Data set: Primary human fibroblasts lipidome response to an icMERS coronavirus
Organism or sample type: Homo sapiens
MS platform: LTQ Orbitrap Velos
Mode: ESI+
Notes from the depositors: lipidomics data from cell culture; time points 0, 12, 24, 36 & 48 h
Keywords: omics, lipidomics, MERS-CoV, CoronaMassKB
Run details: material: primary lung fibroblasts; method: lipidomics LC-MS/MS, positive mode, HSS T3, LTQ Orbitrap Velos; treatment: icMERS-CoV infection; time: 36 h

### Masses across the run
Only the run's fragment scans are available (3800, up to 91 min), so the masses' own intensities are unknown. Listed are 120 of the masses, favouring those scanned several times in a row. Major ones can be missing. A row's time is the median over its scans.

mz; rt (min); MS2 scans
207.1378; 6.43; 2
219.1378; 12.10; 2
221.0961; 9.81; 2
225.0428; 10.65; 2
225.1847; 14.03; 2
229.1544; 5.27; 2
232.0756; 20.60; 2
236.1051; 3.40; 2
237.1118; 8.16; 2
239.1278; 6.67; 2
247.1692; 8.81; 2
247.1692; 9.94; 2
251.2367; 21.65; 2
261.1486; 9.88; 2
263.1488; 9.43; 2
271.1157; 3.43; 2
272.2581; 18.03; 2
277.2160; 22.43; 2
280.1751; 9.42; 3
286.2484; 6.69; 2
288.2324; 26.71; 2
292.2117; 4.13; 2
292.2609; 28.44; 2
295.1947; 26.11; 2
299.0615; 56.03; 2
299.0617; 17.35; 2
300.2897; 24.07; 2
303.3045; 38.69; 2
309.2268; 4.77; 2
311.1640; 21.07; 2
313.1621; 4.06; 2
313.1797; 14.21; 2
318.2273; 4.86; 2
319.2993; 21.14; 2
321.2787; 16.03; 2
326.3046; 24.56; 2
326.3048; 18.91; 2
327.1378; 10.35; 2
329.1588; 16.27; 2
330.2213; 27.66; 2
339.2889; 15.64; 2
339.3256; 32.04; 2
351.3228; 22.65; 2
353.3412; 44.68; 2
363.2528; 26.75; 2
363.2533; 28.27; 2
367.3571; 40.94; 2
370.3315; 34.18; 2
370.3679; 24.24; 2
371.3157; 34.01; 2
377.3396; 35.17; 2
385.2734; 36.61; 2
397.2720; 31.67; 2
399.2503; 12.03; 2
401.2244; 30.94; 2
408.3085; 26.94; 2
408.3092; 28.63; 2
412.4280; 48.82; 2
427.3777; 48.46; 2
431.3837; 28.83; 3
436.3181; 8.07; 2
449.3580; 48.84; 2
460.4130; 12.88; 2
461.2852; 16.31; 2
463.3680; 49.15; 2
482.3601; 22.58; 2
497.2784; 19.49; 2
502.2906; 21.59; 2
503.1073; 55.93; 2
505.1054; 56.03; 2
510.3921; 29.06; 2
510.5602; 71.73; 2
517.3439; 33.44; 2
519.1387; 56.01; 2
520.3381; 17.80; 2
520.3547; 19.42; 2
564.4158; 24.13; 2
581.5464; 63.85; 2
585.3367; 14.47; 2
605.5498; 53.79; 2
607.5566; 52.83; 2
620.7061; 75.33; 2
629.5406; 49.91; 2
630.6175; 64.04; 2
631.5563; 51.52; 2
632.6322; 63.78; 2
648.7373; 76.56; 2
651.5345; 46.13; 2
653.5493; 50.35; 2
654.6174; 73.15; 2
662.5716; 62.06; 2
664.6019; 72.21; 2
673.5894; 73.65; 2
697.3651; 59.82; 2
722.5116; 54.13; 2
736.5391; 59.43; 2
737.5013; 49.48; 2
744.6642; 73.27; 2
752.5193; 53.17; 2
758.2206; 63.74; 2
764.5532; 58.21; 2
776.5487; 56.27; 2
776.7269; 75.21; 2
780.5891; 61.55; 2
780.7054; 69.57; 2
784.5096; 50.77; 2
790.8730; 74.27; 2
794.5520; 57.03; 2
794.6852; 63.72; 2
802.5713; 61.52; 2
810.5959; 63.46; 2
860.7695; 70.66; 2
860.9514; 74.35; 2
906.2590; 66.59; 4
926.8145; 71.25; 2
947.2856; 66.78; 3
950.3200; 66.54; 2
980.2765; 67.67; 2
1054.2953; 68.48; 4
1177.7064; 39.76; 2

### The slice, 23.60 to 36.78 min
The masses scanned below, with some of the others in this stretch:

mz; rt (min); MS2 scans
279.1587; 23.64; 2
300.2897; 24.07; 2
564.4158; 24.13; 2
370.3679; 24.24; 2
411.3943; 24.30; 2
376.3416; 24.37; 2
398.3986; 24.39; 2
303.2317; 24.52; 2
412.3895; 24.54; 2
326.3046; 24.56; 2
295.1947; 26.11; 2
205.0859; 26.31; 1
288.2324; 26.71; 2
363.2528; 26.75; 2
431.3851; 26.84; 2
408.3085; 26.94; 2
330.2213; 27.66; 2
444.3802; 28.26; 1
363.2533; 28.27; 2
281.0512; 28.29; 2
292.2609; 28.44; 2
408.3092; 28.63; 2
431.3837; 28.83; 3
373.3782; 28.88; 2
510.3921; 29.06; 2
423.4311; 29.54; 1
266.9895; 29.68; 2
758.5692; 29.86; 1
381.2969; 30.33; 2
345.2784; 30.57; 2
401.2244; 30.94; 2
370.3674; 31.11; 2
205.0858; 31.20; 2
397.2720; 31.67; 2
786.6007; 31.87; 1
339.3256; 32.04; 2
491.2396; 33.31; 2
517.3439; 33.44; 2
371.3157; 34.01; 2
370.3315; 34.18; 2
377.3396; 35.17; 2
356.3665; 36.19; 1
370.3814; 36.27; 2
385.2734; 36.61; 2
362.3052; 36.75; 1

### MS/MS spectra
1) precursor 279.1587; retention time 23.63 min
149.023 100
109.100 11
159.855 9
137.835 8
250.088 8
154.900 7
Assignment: [M+H]+ of C16H22O4; a weak lead is Dibutyl phthalate, CCCCOC(=O)c1ccccc1C(=O)OCCCC or something close to it.
Peaks:
149.023 C8H5O3+ loss of C8H18O
109.100 C8H13+ loss of C8H10O4
Chance of each structure for C16H22O4 [M+H]+:
0.36 Dibutyl phthalate, CCCCOC(=O)c1ccccc1C(=O)OCCCC
0.06 Diisobutyl phthalate, CC(C)COC(=O)c1ccccc1C(=O)OCC(C)C
0.04 Octyl hydrogen phthalate, CCCCCCCCOC(=O)c1ccccc1C(=O)O
0.54 other

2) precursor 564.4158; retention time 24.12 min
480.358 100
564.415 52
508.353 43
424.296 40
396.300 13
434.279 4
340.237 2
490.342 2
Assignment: Best ion formula, uncertain: C35H54N3O3+.
Peaks:
564.415 C35H54N3O3+ precursor
508.353 C31H46N3O3+ loss of C4H8
480.358 C30H46N3O2+ loss of C5H8O
434.279 C27H36N3O2+ loss of C8H18O
424.296 C26H38N3O2+ loss of C9H16O
396.300 C25H38N3O+ loss of C10H16O2

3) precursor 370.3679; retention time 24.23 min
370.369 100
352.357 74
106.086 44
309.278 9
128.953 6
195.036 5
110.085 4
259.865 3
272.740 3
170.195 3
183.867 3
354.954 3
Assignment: Best ion formula, uncertain: C23H48NO2+. This ion alone may not settle the call.
Peaks:
370.369 C23H48NO2+ precursor
352.357 C23H46NO+ loss of H2O

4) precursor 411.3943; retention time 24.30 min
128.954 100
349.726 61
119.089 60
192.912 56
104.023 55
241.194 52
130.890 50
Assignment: Best ion formula, uncertain: C25H51N2O2+. This scan alone may not settle the call.

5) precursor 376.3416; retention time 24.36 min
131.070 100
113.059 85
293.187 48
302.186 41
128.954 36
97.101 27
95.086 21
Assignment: Best ion formula, uncertain: C21H46NO4+.
Peaks:
131.070 C6H11O3+
113.059 C6H9O2+
97.101 C7H13+
95.086 C7H11+
Chance of each structure for C21H42O4 [M+NH4]+:
0.49 2-methyl-6-[(2R)-pentadecan-2-yl]oxyoxane-3,5-diol, CCCCCCCCCCCCCC(C)OC1OC(C)C(O)CC1O
0.51 other

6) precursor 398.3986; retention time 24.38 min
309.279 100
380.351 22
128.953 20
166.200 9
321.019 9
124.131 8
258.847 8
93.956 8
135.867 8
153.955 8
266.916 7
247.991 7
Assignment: Best ion formula, uncertain: C25H52NO2+. This scan alone may not settle the call.

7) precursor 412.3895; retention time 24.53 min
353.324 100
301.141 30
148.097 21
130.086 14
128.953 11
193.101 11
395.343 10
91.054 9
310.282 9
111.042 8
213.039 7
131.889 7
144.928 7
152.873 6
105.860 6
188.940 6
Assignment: Best ion formula, uncertain: C24H50N3O2+. This scan alone may not settle the call. Much of the strong signal is not assigned to this ion.

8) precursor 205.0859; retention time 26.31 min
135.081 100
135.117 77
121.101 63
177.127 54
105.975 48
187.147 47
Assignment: Best ion formula, uncertain: C12H13O3+.

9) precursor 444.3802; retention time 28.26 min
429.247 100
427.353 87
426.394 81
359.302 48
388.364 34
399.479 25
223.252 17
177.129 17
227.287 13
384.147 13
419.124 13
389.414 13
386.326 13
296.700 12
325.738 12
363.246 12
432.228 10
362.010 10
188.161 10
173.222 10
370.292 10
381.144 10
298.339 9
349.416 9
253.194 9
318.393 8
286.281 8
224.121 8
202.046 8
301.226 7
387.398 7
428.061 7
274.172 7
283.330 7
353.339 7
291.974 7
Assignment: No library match. No formula scored well. Neutral losses: NH3 to 427.353.

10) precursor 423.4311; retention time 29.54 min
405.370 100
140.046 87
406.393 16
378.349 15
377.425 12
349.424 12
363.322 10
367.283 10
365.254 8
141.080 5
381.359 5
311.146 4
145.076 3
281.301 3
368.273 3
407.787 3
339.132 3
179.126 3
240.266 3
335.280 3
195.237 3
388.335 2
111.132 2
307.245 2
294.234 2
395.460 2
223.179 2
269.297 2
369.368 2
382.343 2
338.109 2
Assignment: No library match. No formula scored well. Neutral losses: CH2O2 to 377.425. Fragments with one fitting formula: 140.046 C5H6N3O2+.

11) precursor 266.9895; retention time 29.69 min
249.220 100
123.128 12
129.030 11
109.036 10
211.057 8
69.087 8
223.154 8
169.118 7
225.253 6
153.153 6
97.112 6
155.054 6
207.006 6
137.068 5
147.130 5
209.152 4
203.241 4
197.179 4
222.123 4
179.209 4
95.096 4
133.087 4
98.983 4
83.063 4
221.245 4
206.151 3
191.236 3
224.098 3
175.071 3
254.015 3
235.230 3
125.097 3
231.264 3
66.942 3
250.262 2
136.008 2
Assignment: Likely inorganic or metal-containing ion. This scan alone may not settle the call.

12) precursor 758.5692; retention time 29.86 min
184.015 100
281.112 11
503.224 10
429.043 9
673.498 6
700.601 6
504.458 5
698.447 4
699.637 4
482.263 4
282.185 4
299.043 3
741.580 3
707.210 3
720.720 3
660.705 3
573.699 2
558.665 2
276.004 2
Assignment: Best ion formula, uncertain: C42H81NO8P+. Class: Glycerophospholipids.
Peaks:
184.015 C7H7NO3P+

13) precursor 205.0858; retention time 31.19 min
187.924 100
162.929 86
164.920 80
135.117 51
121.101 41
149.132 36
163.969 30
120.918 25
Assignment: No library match. No formula scored well.

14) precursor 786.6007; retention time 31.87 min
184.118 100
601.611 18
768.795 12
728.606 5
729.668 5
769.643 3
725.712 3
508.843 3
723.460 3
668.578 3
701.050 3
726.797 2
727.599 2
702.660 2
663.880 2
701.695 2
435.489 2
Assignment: Best ion formula, uncertain: C44H85NO8P+. Much of the strong signal is not assigned to this ion.

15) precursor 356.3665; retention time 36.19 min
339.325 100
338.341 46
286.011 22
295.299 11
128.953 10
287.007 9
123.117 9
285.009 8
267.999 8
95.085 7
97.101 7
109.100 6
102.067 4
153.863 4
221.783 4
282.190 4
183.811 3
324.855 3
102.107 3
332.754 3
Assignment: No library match. No formula scored well. Fragments with one fitting formula: 123.117 C9H15+, 97.101 C7H13+, 95.085 C7H11+.

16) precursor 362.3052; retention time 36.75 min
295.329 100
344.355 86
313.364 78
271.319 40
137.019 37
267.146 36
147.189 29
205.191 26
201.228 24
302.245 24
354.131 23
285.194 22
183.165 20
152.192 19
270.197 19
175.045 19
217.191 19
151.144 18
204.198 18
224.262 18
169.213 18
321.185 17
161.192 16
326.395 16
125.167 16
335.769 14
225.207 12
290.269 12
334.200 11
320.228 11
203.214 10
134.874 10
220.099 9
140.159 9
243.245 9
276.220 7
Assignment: Best ion formula, uncertain: C23H40NO2+. Much of the strong signal is not assigned to this ion.

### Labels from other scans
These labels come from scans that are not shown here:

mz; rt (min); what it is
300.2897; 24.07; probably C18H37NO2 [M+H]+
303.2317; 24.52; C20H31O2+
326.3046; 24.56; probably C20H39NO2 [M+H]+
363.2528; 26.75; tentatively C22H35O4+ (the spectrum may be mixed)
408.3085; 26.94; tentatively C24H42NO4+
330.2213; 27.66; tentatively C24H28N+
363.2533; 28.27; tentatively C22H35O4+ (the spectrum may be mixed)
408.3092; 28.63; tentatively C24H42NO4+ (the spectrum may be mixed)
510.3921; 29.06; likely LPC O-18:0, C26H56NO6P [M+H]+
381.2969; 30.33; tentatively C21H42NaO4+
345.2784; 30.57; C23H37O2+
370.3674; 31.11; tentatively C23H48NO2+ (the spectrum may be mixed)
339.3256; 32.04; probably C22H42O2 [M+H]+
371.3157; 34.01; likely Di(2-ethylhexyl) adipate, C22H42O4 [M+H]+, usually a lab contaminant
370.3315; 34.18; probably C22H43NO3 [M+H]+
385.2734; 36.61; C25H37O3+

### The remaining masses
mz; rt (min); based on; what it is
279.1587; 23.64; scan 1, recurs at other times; tentatively Dibutyl phthalate or an isomer, C16H22O4 [M+H]+, usually a lab contaminant (perhaps background, or a peak's tail)
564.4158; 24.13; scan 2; tentatively C35H54N3O3+
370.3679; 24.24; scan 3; tentatively C23H48NO2+
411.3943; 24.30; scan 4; tentatively C25H51N2O2+
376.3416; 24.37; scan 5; tentatively C21H46NO4+
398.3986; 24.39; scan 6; tentatively C25H52NO2+
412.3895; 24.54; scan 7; tentatively C24H50N3O2+ (the spectrum may be mixed)
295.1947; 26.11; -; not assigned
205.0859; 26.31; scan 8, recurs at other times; tentatively C12H13O3+ (perhaps background, or a peak's tail)
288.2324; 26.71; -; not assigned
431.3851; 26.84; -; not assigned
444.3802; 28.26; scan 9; not assigned
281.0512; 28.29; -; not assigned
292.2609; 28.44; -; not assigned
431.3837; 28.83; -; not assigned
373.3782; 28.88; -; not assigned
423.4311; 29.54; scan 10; not assigned
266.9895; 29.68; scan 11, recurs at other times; probably an inorganic or metal-containing ion (perhaps background, or a peak's tail)
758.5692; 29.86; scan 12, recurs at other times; tentatively C42H81NO8P+ (perhaps background, or a peak's tail)
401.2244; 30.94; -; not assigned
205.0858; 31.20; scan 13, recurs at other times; not assigned (perhaps background, or a peak's tail)
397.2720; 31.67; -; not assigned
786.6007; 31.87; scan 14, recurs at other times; tentatively C44H85NO8P+ (the spectrum may be mixed) (perhaps background, or a peak's tail)
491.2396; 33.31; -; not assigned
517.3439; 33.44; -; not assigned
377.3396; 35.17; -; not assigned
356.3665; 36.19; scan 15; not assigned
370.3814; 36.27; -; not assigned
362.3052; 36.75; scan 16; tentatively C23H40NO2+ (the spectrum may be mixed)